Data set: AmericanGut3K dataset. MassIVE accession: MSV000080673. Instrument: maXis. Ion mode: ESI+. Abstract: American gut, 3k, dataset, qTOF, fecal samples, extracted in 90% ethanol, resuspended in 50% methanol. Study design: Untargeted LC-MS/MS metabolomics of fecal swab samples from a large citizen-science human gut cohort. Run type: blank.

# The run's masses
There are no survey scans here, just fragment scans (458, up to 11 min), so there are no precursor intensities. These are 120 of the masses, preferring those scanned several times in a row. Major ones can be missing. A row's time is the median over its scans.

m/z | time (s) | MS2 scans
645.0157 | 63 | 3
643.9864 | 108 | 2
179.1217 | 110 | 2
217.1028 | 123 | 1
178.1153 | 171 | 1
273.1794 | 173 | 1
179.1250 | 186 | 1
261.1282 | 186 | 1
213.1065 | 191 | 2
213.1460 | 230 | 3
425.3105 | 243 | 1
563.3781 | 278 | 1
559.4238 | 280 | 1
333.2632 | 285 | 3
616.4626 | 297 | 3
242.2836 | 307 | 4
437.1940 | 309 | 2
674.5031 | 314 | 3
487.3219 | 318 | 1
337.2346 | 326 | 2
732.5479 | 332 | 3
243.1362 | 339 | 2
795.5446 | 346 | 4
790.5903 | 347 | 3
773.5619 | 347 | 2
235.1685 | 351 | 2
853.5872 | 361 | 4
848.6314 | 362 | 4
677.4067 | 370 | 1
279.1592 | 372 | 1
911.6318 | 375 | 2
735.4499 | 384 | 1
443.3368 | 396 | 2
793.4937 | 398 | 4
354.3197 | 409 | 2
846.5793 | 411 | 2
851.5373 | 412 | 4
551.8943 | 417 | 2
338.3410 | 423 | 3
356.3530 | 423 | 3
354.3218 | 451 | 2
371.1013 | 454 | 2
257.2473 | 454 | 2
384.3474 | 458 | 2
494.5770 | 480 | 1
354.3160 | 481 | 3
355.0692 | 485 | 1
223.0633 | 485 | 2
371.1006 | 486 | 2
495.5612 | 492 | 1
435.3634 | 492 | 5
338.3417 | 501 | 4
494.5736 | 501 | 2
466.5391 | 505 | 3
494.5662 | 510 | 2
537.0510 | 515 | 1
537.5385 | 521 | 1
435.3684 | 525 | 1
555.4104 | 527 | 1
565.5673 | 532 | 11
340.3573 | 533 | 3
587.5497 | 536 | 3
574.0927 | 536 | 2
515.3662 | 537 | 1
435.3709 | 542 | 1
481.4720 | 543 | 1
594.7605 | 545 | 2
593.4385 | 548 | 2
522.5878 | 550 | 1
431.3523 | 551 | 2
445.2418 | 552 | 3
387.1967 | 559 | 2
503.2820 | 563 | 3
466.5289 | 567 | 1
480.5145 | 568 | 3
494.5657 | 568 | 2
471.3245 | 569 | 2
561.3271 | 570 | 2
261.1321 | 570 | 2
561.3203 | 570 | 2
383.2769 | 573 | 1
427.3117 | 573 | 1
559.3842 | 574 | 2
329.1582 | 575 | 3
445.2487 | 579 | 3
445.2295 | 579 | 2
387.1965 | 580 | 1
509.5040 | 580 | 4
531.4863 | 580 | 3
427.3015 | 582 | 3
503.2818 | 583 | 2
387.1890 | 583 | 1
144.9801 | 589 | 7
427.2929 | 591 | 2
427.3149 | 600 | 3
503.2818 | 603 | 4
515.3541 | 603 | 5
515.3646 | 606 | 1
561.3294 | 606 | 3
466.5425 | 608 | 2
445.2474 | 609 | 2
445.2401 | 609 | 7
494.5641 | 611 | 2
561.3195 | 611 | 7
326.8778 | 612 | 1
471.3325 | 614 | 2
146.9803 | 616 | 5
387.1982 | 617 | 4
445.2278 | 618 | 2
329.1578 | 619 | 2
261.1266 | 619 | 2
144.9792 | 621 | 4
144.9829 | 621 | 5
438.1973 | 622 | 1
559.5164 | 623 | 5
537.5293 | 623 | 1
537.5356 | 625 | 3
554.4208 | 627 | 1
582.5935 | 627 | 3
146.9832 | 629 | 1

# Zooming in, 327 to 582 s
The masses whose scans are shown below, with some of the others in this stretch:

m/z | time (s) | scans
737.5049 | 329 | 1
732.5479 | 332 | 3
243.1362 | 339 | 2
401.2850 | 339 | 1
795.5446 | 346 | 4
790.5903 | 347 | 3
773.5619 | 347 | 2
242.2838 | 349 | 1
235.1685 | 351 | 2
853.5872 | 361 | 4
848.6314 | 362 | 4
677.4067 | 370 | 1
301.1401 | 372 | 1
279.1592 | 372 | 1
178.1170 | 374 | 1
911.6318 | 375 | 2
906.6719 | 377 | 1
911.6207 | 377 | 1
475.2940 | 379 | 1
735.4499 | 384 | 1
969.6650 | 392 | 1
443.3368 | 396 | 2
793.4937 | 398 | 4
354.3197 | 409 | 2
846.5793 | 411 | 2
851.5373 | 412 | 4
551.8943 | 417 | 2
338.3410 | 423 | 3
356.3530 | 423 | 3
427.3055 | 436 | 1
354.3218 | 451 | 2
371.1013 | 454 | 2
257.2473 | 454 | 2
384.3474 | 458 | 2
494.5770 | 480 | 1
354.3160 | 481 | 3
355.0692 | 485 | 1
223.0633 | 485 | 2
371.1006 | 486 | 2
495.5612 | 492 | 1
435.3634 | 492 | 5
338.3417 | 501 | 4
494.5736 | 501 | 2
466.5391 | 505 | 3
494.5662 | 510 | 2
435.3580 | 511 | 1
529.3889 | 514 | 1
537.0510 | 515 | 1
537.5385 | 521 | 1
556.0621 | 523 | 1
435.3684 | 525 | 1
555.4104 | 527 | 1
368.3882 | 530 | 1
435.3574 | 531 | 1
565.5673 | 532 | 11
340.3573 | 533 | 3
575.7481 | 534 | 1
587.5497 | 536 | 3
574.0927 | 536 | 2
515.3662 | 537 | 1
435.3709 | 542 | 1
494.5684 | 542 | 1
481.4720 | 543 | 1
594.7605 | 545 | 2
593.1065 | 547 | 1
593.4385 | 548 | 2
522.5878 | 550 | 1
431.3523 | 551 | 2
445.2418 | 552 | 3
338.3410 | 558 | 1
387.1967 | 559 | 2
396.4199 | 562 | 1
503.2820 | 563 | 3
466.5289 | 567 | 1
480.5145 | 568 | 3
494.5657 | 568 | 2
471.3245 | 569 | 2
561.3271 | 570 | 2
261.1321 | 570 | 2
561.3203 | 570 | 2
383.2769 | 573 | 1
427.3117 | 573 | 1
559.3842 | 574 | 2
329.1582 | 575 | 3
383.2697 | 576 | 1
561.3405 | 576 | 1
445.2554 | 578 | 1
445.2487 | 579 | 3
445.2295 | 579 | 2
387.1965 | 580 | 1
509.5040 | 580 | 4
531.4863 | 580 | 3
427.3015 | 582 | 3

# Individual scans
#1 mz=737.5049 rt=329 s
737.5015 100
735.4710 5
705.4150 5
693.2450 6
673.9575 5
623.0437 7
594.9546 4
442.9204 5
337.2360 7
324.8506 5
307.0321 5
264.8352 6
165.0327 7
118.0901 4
Tentative composition C36H74NaO13+. Another ion of the same compound would help confirm this.

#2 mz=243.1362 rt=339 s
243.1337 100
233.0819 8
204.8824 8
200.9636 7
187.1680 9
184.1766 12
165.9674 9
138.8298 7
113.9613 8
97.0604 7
Tentative composition C14H20NaO2+. This scan alone may not settle the call.

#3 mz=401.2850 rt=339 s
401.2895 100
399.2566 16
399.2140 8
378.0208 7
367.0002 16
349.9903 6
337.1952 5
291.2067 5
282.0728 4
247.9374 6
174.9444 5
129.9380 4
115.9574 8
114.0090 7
Tentative composition C20H42NaO6+. Another ion of the same compound would help confirm this.

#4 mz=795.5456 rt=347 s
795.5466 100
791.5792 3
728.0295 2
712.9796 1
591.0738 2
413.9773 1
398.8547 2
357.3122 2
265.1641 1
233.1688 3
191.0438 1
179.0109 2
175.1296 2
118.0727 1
Tentative composition C39H80NaO14+. Another ion of the same compound would help confirm this.

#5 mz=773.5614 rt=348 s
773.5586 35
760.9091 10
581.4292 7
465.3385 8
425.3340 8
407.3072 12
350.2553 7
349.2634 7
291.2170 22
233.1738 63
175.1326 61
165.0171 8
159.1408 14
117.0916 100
Likely CC(O)COC(C)COC(C)COC(C)COC(C)COC(C)COC(C)COC(C)COC(C)COC(C)COC(C)COC(C)COC(C)CO (C39H80O14, [M+H]+). Confidence 0.73. Likely class: Organooxygen compounds.
Chance of each structure for C39H80O14 [M+H]+:
  CC(O)COC(C)COC(C)COC(C)COC(C)COC(C)COC(C)COC(C)COC(C)COC(C)COC(C)COC(C)COC(C)CO, p=0.73
  none of these, p=0.27
Annotated peaks:
  773.5586 C39H81O14+ (precursor)
  465.3385 C24H49O8+
  291.2170 C15H31O5+
  233.1738 C12H25O4+
  175.1326 C9H19O3+
  165.0171 C8H5O4+
  117.0916 C6H13O2+

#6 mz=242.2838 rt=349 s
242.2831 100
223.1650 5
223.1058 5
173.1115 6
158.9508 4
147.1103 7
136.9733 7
Ion formula C16H36N+; adduct and structure open.

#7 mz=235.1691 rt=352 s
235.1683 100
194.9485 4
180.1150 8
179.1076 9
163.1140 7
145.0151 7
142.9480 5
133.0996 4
Ion formula C15H23O2+; adduct and structure open. This scan alone may not settle the call.

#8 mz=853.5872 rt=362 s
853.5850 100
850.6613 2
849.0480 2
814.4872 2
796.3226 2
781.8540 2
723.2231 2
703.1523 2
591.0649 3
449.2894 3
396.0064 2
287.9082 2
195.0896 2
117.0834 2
Tentative composition C42H86NaO15+. Another ion of the same compound would help confirm this.

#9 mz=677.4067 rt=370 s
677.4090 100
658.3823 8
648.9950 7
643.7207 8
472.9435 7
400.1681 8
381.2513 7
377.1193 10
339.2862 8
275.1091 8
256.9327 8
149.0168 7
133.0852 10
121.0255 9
Tentative composition C34H61O13+. This scan alone may not settle the call.

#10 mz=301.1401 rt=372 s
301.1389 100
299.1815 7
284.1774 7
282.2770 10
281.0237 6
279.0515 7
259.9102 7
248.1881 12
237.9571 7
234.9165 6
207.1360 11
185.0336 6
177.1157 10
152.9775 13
Tentative composition C16H22NaO4+. This scan alone may not settle the call.

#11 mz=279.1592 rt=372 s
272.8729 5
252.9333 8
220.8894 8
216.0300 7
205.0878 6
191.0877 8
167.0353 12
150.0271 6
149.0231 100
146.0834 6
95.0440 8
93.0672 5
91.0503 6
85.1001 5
Likely formula C16H22O4 ([M+H]+, ion C16H23O4+). Confidence 0.80. Likely class: Benzene and substituted derivatives.
Chance of each structure for C16H22O4 [M+H]+:
  CCOC(=O)c1ccccc1C(=O)OC(C)CC(C)C, p=0.10
  di-sec-butyl phthalate, CCC(C)OC(=O)c1ccccc1C(=O)OC(C)CC, p=0.07
  none of these, p=0.83
Annotated peaks:
  149.0231 C8H5O3+
  85.1001 C6H13+

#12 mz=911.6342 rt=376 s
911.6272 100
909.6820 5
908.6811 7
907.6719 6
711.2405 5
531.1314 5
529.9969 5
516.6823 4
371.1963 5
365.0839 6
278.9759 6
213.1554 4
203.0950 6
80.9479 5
Tentative composition C45H92NaO16+. Another ion of the same compound would help confirm this.

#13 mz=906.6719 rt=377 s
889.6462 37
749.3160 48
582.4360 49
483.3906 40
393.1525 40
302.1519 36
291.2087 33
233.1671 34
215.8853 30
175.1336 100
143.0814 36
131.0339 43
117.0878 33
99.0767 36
Ion formula C45H96NO16+; adduct and structure open. This scan alone may not settle the call.

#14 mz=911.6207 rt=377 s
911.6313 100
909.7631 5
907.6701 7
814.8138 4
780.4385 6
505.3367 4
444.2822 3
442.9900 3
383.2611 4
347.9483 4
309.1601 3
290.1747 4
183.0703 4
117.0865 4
Tentative composition C45H92NaO16+. Another ion of the same compound would help confirm this.

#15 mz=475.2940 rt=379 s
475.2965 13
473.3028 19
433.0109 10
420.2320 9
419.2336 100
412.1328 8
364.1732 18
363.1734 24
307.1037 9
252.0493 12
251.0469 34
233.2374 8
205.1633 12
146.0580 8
Likely formula C28H43O4P ([M+H]+, ion C28H44O4P+). This scan alone may not settle the call. Confidence 0.81.
Chance of each structure for C28H43O4P [M+H]+:
  bis(2,4-ditert-butylphenyl) hydrogen phosphate, CC(C)(C)c1ccc(OP(=O)(O)Oc2ccc(C(C)(C)C)cc2C(C)(C)C)c(C(C)(C)C)c1, p=0.46
  bis(3,5-ditert-butylphenyl) hydrogen phosphate, CC(C)(C)c1cc(OP(=O)(O)Oc2cc(C(C)(C)C)cc(C(C)(C)C)c2)cc(C(C)(C)C)c1, p=0.03
  none of these, p=0.51
Annotated peaks:
  475.2965 C28H44O4P+ (precursor)
  419.2336 C24H36O4P+ loss of C4H8
  363.1734 C20H28O4P+
  251.0469 C12H12O4P+

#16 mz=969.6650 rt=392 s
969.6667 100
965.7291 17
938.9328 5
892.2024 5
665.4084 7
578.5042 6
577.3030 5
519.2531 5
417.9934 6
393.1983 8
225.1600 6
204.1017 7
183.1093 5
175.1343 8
Tentative composition C48H98NaO17+. Another ion of the same compound would help confirm this.

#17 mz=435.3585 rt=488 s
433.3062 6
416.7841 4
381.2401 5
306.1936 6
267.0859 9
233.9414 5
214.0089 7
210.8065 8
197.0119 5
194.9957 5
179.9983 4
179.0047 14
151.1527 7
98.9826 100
Tentative composition C24H52O4P+. Some main peaks are unassigned, so the spectrum may be mixed.

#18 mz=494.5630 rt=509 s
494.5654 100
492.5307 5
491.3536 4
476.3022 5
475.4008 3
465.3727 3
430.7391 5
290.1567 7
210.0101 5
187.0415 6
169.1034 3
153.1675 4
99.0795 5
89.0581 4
Tentative composition C34H72N+. This scan alone may not settle the call.

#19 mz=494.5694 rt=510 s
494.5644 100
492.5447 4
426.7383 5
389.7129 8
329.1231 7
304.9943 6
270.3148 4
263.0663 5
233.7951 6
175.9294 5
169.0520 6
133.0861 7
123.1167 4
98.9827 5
Tentative composition C34H72N+. This scan alone may not settle the call.

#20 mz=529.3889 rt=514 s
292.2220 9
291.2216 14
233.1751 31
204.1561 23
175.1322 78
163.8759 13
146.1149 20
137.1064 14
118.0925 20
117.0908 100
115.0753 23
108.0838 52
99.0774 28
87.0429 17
Tentative composition C33H53O5+. This scan alone may not settle the call. Confidence 0.81.
Annotated peaks:
  233.1751 C12H25O4+
  175.1322 C9H19O3+
  117.0908 C6H13O2+
  115.0753 C6H11O2+
  87.0429 C4H7O2+

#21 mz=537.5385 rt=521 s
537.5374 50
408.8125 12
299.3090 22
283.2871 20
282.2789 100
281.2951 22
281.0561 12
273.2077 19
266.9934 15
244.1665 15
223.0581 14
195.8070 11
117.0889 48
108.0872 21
Tentative composition C34H69N2O2+. This scan alone may not settle the call.

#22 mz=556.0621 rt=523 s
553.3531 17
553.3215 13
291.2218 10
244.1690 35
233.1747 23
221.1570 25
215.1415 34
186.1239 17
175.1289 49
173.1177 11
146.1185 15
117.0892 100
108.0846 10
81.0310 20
Low-mass fragments fit 173.1177 C9H17O3+.

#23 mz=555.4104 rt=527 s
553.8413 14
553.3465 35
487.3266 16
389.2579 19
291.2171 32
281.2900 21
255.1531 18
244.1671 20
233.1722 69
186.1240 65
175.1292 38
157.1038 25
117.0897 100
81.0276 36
Tentative composition C28H59O10+. Some main peaks are unassigned, so the spectrum may be mixed.

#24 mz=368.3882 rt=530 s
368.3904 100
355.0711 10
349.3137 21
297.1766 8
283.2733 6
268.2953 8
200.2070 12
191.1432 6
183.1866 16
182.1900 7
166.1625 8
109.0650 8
Ion formula C24H50NO+; adduct and structure open. This scan alone may not settle the call.

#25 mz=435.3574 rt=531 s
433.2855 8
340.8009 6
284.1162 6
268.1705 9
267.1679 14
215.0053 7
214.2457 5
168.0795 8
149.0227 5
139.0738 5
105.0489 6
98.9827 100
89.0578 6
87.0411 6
Tentative composition C24H52O4P+. This scan alone may not settle the call.

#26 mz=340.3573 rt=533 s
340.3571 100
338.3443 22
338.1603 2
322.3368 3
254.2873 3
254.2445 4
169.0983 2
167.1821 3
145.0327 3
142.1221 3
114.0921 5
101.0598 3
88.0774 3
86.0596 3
Tentative composition C22H46NO+.

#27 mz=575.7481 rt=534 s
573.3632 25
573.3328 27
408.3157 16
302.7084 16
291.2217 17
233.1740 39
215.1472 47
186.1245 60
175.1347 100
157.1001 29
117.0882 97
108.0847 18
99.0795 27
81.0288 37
Low-mass fragments fit 157.1001 C12H13+.

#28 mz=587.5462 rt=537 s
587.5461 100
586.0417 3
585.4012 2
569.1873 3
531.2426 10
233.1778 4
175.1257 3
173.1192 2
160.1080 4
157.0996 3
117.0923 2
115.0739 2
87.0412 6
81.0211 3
Tentative composition C36H72N2NaO2+. Another ion of the same compound would help confirm this.

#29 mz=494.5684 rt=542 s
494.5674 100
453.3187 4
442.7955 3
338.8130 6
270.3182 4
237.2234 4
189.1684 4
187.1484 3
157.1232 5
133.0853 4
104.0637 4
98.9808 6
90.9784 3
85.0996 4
Tentative composition C34H72N+. This scan alone may not settle the call.

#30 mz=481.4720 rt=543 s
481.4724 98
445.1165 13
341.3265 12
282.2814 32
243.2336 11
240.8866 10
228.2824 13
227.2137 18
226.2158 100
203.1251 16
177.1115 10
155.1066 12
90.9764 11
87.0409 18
Ion formula C30H61N2O2+; adduct and structure open. This scan alone may not settle the call.

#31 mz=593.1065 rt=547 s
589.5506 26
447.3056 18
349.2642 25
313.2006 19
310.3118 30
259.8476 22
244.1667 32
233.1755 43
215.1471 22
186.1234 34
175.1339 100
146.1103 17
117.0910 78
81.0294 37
Unknown.

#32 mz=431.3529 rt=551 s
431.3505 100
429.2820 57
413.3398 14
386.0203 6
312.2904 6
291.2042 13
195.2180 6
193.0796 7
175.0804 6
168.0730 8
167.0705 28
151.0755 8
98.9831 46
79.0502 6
Tentative composition C28H47O3+.

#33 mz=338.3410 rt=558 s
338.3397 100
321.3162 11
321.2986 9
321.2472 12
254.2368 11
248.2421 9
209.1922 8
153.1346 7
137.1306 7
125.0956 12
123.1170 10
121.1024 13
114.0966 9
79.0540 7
Tentative composition C22H44NO+.

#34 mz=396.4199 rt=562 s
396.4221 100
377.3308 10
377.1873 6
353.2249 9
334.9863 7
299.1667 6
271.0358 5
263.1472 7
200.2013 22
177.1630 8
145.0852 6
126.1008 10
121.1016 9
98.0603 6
Tentative composition C26H54NO+.

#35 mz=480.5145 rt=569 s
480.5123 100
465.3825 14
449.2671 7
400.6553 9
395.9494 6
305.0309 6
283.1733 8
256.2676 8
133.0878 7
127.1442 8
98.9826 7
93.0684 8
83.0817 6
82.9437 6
Tentative composition C32H66NO+. This scan alone may not settle the call.

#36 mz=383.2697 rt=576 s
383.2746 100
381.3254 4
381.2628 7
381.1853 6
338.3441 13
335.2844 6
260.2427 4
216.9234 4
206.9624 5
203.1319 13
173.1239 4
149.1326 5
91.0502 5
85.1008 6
Low-mass fragments fit 149.1326 C11H17+, 85.1008 C6H13+.

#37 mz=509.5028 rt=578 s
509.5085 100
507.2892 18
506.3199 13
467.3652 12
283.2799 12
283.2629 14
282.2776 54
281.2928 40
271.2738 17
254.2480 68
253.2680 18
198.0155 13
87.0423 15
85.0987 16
Formula candidates: C32H65N2O2+, score 0.17.

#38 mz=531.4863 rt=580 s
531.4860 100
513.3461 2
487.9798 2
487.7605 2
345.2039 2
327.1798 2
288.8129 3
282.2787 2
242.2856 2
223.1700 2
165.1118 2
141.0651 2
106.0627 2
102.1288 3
Ion formula C32H64N2NaO2+; adduct and structure open. Another ion of the same compound would help confirm this.

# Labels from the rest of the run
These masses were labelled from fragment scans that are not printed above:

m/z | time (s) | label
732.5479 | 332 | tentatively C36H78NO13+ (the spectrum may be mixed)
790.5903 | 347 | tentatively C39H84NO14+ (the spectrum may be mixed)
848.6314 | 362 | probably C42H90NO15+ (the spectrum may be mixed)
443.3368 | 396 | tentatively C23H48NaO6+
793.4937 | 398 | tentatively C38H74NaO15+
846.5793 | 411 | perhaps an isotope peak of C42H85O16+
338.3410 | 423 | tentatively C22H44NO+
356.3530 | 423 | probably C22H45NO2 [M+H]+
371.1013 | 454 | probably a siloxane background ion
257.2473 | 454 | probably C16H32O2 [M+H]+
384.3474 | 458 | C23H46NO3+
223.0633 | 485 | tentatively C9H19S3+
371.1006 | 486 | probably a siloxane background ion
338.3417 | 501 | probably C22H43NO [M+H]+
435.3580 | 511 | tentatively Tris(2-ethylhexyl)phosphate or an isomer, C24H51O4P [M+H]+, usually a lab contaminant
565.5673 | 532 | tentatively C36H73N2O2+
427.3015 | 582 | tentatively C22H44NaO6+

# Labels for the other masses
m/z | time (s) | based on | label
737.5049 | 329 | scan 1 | tentatively C36H74NaO13+
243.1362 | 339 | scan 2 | tentatively C14H20NaO2+
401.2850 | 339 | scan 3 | tentatively C20H42NaO6+
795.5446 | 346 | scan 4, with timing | probably [M+Na]+ of the molecule that gives 773.5619 (C39H80O14), usually a lab contaminant
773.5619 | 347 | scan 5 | likely CC(O)COC(C)COC(C)COC(C)COC(C)COC(C)COC(C)COC(C)COC(C)COC(C)COC(C)COC(C)COC(C)CO, C39H80O14 [M+H]+, usually a lab contaminant
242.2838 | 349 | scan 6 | probably C16H36N+
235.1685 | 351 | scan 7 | probably C15H23O2+
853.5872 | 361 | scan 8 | tentatively C42H86NaO15+
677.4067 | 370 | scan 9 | tentatively C34H61O13+
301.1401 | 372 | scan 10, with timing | probably [M+Na]+ of the molecule that gives 279.1592 (C16H22O4)
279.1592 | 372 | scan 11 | probably C16H22O4 [M+H]+
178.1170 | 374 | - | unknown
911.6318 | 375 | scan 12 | tentatively C45H92NaO16+
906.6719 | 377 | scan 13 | probably C45H96NO16+
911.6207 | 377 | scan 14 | tentatively C45H92NaO16+
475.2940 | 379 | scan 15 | probably C28H43O4P [M+H]+
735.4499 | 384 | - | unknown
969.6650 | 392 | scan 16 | tentatively C48H98NaO17+
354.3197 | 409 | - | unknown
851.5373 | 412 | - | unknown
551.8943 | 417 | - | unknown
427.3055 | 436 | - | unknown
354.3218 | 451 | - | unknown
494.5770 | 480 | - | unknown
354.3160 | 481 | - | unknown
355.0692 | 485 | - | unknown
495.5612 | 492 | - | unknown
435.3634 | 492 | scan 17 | tentatively C24H52O4P+ (the spectrum may be mixed)
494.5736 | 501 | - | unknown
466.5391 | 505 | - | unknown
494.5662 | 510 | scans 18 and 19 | tentatively C34H72N+
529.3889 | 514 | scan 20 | tentatively C33H53O5+
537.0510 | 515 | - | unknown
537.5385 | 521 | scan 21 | tentatively C34H69N2O2+
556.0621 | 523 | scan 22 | unknown
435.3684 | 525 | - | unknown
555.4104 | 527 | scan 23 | tentatively C28H59O10+ (the spectrum may be mixed)
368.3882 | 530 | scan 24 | probably C24H50NO+
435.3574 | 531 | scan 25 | tentatively C24H52O4P+
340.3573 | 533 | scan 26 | tentatively C22H46NO+
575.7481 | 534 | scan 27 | unknown
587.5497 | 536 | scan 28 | tentatively C36H72N2NaO2+
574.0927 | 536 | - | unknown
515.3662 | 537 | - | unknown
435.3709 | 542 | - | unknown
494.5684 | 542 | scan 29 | tentatively C34H72N+
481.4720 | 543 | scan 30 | probably C30H61N2O2+
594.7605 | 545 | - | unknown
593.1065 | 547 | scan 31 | unknown
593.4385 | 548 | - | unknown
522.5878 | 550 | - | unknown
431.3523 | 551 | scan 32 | tentatively C28H47O3+
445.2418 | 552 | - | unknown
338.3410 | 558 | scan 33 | tentatively C22H44NO+
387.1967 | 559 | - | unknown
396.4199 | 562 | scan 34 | tentatively C26H54NO+
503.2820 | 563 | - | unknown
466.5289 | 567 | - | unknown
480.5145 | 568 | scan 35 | tentatively C32H66NO+
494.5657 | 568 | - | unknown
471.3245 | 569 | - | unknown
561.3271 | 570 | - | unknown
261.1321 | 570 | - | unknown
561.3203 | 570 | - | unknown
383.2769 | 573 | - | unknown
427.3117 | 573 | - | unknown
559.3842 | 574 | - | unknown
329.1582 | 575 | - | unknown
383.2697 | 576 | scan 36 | unknown
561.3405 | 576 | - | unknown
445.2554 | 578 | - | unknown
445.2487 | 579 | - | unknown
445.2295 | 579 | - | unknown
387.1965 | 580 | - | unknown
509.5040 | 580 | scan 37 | unknown
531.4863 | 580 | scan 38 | probably C32H64N2NaO2+

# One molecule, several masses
- At 347 s, 2 masses probably come from one molecule, likely CC(O)COC(C)COC(C)COC(C)COC(C)COC(C)COC(C)COC(C)COC(C)COC(C)COC(C)COC(C)COC(C)CO (C39H80O14), usually a lab contaminant: 773.5619 [M+H]+ and 795.5446 [M+Na]+.
- At 372 s, 2 masses probably come from one molecule, C16H22O4: 279.1592 [M+H]+ and 301.1401 [M+Na]+.